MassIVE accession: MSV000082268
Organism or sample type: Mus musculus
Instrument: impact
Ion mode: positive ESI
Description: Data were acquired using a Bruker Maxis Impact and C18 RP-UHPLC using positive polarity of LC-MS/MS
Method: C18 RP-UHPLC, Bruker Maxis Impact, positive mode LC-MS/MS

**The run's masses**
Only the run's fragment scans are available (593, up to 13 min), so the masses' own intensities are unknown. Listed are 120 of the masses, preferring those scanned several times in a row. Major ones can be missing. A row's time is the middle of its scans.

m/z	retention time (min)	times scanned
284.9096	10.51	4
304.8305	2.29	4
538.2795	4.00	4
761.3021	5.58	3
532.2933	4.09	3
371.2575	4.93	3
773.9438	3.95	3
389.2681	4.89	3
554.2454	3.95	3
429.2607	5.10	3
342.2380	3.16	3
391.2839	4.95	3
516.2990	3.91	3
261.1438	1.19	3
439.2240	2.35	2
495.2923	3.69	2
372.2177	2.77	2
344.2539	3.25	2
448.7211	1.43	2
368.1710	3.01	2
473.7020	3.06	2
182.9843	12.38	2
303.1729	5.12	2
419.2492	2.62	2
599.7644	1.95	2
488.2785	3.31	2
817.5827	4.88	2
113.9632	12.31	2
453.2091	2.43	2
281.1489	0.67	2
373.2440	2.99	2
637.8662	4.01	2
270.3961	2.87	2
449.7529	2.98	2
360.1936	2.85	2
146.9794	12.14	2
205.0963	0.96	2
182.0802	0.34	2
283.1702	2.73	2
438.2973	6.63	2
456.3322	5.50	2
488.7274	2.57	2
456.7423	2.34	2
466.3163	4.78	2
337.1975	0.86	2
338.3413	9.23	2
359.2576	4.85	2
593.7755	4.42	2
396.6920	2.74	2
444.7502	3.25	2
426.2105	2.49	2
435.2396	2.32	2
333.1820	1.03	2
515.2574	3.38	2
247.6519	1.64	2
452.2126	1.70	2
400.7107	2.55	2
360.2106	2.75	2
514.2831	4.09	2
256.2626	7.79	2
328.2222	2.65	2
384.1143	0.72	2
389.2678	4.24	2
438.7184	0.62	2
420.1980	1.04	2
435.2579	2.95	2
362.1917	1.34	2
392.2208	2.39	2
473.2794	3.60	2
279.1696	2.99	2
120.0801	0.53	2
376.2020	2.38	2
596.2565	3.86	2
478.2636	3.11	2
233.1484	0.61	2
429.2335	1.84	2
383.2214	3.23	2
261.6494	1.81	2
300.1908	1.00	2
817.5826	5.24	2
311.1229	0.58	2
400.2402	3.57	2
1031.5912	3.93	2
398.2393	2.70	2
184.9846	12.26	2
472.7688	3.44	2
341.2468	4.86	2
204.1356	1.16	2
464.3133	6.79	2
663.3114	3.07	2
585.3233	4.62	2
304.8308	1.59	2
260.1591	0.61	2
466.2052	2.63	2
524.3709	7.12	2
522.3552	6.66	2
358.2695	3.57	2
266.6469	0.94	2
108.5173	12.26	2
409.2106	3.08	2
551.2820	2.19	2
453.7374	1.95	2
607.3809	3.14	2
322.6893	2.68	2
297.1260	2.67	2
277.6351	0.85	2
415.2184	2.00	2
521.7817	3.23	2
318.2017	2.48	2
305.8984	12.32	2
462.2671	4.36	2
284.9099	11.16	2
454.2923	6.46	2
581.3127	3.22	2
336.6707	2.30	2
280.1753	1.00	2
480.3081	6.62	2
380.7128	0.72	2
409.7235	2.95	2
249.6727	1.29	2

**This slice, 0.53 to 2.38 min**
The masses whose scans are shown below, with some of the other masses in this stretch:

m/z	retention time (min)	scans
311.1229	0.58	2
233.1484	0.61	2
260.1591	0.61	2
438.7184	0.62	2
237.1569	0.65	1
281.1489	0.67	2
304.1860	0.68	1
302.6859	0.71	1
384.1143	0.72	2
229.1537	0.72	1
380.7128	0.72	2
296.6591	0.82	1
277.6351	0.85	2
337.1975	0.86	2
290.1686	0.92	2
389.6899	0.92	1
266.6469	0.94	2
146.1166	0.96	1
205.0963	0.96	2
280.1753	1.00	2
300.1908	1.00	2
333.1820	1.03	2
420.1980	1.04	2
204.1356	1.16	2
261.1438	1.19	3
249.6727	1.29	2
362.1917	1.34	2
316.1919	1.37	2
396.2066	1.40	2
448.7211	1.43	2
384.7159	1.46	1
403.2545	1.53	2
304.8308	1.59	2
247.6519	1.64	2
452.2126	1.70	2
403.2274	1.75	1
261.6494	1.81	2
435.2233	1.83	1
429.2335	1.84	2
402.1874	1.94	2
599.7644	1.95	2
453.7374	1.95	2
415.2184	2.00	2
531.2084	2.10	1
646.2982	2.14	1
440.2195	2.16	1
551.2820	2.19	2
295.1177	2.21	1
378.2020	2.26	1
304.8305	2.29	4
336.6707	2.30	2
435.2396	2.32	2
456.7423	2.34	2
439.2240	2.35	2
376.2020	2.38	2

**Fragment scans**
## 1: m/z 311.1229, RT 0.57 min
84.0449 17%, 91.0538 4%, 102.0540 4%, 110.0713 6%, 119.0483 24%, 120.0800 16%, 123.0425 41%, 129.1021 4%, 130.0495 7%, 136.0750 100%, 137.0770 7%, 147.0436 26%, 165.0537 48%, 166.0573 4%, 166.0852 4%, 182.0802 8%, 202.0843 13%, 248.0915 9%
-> Likely Glutamyltyrosine, NC(CCC(=O)NC(Cc1ccc(O)cc1)C(=O)O)C(=O)O (C14H18N2O6, [M+H]+). Likely class: Carboxylic acids and derivatives.
Chance of each structure for C14H18N2O6 [M+H]+:
Glutamyltyrosine, NC(CCC(=O)NC(Cc1ccc(O)cc1)C(=O)O)C(=O)O (0.87)
none of these (0.13)

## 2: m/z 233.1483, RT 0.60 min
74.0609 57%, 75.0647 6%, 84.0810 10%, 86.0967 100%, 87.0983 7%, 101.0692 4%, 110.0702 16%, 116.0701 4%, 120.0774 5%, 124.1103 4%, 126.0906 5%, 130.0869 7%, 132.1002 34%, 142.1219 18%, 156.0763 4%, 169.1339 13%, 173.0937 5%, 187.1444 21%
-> Best ion formula, uncertain: C10H21N2O4+. This scan alone may not settle the call.

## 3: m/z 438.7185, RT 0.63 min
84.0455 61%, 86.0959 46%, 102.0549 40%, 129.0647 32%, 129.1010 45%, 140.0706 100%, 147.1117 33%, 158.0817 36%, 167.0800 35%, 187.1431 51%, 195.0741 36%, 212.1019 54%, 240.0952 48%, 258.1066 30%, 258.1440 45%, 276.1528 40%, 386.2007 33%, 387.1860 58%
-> Small ions: 140.0706 C7H10NO2+, 129.0647 C5H9N2O2+, 102.0549 C4H8NO2+, 86.0959 C5H12N+. Possible markers: 86.0959 (leucine or isoleucine immonium).

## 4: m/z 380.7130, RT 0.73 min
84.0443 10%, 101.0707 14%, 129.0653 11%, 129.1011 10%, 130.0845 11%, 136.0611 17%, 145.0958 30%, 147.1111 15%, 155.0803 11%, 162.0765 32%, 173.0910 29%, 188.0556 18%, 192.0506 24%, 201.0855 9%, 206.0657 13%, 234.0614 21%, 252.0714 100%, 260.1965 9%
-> Small ions: 173.0910 C7H13N2O3+, 162.0765 C7H8N5+, 145.0958 C6H13N2O2+, 136.0611 C5H6N5+, 101.0707 C4H9N2O+. Possible markers: 136.0611 (protonated adenine).

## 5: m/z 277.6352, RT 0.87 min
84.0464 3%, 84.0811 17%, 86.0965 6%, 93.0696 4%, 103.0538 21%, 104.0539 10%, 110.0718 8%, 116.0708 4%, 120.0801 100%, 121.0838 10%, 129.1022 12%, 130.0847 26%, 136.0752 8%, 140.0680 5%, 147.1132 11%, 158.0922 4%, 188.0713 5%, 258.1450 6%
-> No confident match or formula.

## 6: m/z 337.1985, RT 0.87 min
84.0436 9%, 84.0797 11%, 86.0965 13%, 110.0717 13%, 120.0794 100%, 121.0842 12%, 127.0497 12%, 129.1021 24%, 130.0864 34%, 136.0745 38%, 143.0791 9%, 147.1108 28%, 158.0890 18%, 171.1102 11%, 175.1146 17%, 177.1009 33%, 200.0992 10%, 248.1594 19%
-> Small ions: 130.0864 C6H12NO2+, 127.0497 C5H7N2O2+, 86.0965 C5H12N+, 84.0797 C5H10N+, 84.0436 C4H6NO+.

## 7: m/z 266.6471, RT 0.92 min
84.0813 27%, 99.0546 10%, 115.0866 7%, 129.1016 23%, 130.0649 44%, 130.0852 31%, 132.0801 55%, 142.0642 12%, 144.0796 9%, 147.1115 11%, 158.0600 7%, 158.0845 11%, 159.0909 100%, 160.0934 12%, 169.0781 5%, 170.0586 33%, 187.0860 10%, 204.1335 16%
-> No annotation.

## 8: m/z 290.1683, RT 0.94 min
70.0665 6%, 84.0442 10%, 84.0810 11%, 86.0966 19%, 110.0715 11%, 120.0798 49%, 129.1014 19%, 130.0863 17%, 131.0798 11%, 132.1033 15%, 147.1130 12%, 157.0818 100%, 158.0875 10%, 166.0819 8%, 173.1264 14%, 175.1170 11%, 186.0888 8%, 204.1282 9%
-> Small ions: 86.0966 C5H12N+, 84.0810 C5H10N+, 84.0442 C4H6NO+. Possible markers: 86.0966 (leucine or isoleucine immonium).

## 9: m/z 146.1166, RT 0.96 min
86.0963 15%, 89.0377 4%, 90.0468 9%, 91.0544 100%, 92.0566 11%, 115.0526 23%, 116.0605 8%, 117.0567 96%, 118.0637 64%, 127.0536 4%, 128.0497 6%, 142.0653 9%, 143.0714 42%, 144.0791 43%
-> Ion formula C7H16NO2+; adduct and structure open. Some main peaks are unassigned, so the spectrum may be mixed.

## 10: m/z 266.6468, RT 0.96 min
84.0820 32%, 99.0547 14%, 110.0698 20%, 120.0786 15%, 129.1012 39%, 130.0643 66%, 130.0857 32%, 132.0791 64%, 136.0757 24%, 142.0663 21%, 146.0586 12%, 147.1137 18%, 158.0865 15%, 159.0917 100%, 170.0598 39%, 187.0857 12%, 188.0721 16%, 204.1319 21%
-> No annotation.

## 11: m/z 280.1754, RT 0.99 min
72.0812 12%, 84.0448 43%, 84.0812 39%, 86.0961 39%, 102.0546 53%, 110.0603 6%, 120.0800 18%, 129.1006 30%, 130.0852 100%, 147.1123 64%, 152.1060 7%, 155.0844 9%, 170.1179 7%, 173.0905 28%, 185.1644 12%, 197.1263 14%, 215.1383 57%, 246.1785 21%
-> Small ions: 155.0844 C12H11+, 102.0546 C4H8NO2+, 86.0961 C5H12N+, 72.0812 C4H10N+. Possible markers: 86.0961 (leucine or isoleucine immonium).

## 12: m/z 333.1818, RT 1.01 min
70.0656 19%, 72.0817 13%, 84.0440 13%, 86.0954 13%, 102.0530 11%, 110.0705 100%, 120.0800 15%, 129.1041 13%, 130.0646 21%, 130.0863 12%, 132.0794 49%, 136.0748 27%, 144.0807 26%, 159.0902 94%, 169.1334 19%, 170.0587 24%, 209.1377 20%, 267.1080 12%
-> Small ions: 159.0902 C10H11N2+, 144.0807 C10H10N+, 132.0794 C9H10N+, 130.0646 C9H8N+, 110.0705 C5H8N3+. Possible markers: 159.0902 (tryptophan immonium), 130.0646 (indole methylene), 110.0705 (histidine immonium).

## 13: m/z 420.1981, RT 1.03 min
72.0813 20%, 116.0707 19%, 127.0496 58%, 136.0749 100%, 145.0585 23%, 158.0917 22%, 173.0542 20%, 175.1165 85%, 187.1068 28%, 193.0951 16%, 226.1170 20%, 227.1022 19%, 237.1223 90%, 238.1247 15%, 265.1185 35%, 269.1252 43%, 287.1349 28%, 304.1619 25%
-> Small ions: 173.0542 C6H9N2O4+, 158.0917 C6H12N3O2+, 127.0496 C5H7N2O2+, 116.0707 C5H10NO2+.

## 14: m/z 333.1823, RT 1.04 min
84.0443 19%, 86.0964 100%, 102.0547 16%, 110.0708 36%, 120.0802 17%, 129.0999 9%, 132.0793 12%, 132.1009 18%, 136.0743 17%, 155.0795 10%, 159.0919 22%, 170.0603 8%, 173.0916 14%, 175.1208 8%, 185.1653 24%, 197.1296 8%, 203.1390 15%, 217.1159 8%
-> Small ions: 110.0708 C5H8N3+, 102.0547 C4H8NO2+, 86.0964 C5H12N+, 84.0443 C4H6NO+. Possible markers: 110.0708 (histidine immonium), 86.0964 (leucine or isoleucine immonium), 84.0443 (glutamate or glutamine fragment).

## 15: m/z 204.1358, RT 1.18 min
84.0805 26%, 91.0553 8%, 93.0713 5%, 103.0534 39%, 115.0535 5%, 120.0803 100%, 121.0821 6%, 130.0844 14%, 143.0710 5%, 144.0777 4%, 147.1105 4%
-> Small ions: 103.0534 C8H7+, 84.0805 C5H10N+. Possible markers: 84.0805 (lysine or pipecolate immonium).

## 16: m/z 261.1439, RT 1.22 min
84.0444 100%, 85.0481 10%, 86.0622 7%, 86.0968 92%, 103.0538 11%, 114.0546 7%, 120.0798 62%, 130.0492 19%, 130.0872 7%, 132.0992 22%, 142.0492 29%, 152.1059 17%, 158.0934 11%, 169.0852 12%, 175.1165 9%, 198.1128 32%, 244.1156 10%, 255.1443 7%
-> Likely gamma-Glutamylleucine, CC(C)CC(NC(=O)CCC(N)C(=O)O)C(=O)O or a close isomer (C11H20N2O5, [M+H]+). Likely class: Carboxylic acids and derivatives.
Chance of each structure for C11H20N2O5 [M+H]+:
gamma-Glutamylleucine, CC(C)CC(NC(=O)CCC(N)C(=O)O)C(=O)O (0.46)
gamma-Glu-Ile, CCC(C)C(NC(=O)CCC(N)C(=O)O)C(=O)O (0.05)
CC(C)CC(NC(CCC(N)=O)C(=O)O)C(=O)O (0.04)
Glu-Leu, CC(C)CC(NC(=O)C(N)CCC(=O)O)C(=O)O (0.03)
none of these (0.42)

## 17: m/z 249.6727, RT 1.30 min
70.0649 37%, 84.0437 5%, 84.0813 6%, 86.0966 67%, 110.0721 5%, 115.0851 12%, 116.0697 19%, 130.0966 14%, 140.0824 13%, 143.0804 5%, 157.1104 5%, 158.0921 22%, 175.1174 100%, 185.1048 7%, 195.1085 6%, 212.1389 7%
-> Unassigned.

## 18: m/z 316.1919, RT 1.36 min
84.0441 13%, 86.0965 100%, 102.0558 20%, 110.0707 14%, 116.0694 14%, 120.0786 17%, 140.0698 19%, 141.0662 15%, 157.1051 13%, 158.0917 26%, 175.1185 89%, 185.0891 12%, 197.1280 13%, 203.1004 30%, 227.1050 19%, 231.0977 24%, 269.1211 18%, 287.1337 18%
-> Small ions: 140.0698 C7H10NO2+, 116.0694 C5H10NO2+, 110.0707 C5H8N3+, 86.0965 C5H12N+, 84.0441 C4H6NO+. Possible markers: 86.0965 (leucine or isoleucine immonium).

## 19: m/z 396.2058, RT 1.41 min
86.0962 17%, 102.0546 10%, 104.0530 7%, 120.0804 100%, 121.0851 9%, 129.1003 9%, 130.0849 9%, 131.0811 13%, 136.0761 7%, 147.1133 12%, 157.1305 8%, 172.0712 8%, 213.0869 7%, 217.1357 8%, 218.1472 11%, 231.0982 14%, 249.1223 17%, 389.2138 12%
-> Small ions: 131.0811 C5H11N2O2+, 102.0546 C4H8NO2+, 86.0962 C5H12N+. Possible markers: 86.0962 (leucine or isoleucine immonium).

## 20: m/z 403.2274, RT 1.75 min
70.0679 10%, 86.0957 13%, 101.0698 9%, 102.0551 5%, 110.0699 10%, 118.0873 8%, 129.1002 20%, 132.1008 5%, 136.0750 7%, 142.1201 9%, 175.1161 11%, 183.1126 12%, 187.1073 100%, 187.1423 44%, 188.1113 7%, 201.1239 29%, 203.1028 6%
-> Small ions: 136.0750 C8H10NO+, 110.0699 C5H8N3+, 102.0551 C4H8NO2+, 101.0698 C4H9N2O+, 86.0957 C5H12N+.

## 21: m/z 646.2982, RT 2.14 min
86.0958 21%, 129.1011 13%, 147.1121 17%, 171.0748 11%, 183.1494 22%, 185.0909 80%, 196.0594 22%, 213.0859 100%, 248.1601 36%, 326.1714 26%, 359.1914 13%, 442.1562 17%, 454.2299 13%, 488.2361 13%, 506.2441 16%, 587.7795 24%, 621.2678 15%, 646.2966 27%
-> Small ions: 171.0748 C7H11N2O3+, 86.0958 C5H12N+. Possible markers: 86.0958 (leucine or isoleucine immonium).

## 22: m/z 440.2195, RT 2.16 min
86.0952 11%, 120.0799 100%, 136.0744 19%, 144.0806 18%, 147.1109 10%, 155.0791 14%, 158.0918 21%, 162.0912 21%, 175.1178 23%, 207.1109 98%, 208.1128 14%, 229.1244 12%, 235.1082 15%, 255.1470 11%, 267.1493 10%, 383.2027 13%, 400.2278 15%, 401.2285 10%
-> Small ions: 144.0806 C10H10N+, 86.0952 C5H12N+.

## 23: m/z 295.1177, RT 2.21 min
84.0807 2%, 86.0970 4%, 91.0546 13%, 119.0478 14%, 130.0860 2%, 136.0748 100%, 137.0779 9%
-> Best ion formula, uncertain: C15H19O6+. The call may need more than this one scan. Some main peaks are unassigned, so the spectrum may be mixed.

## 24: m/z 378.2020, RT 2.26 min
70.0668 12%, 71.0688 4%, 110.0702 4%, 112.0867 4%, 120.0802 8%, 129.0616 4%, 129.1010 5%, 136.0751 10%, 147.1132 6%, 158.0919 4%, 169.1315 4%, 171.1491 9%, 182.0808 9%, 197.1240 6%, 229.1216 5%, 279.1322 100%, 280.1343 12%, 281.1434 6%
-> Tentatively Val-Pro-Tyr, CC(C)C(N)C(=O)N1CCCC1C(=O)NC(Cc1ccc(O)cc1)C(=O)O or a related isomer (C19H27N3O5, [M+H]+). Likely class: Carboxylic acids and derivatives.

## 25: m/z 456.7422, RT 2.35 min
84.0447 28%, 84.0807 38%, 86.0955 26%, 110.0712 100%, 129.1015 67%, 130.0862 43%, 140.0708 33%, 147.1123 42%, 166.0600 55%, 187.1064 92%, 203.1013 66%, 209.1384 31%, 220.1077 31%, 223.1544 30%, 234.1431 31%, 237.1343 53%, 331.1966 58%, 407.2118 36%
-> Small ions: 130.0862 C6H12NO2+, 86.0955 C5H12N+, 84.0807 C5H10N+, 84.0447 C4H6NO+. Possible markers: 86.0955 (leucine or isoleucine immonium), 84.0807 (lysine or pipecolate immonium), 84.0447 (glutamate or glutamine fragment).

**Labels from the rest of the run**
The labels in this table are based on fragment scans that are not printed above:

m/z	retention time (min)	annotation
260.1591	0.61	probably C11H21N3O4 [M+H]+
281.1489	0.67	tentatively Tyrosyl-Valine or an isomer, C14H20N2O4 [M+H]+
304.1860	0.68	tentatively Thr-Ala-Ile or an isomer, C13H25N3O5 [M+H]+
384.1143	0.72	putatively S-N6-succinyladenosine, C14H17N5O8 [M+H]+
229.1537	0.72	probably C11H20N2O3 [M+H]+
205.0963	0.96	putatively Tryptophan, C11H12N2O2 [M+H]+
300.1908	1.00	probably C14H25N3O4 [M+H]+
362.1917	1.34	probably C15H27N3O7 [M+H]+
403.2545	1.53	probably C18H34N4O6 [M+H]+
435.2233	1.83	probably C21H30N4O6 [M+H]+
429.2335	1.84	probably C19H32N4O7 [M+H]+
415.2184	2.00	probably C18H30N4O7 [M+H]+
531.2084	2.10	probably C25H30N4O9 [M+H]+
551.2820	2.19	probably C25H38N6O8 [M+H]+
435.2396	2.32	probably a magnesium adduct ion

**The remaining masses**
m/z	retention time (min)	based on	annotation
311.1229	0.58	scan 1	likely Glutamyltyrosine, C14H18N2O6 [M+H]+
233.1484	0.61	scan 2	tentatively C10H21N2O4+
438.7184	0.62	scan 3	unknown
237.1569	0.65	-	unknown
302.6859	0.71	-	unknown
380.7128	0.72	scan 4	unknown
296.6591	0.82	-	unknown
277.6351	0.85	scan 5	unknown
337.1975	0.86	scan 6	unknown
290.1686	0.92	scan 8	unknown
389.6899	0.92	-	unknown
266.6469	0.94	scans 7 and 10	unknown
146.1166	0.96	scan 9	probably C7H16NO2+ (the spectrum may be mixed)
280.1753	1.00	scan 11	unknown
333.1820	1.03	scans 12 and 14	unknown
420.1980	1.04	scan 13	unknown
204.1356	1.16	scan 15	unknown
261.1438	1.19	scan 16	likely gamma-Glutamylleucine or an isomer, C11H20N2O5 [M+H]+
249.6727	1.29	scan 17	unknown
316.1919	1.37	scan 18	unknown
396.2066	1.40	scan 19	unknown
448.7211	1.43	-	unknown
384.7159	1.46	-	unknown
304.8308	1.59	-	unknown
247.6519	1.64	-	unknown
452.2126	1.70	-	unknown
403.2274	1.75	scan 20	unknown
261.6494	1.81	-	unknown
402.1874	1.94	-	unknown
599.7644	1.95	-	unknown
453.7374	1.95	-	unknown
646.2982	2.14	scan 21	unknown
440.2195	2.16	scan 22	unknown
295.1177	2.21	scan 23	tentatively C15H19O6+ (the spectrum may be mixed)
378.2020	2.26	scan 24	tentatively Val-Pro-Tyr or an isomer, C19H27N3O5 [M+H]+
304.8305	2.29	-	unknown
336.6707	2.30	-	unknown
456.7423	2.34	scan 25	unknown
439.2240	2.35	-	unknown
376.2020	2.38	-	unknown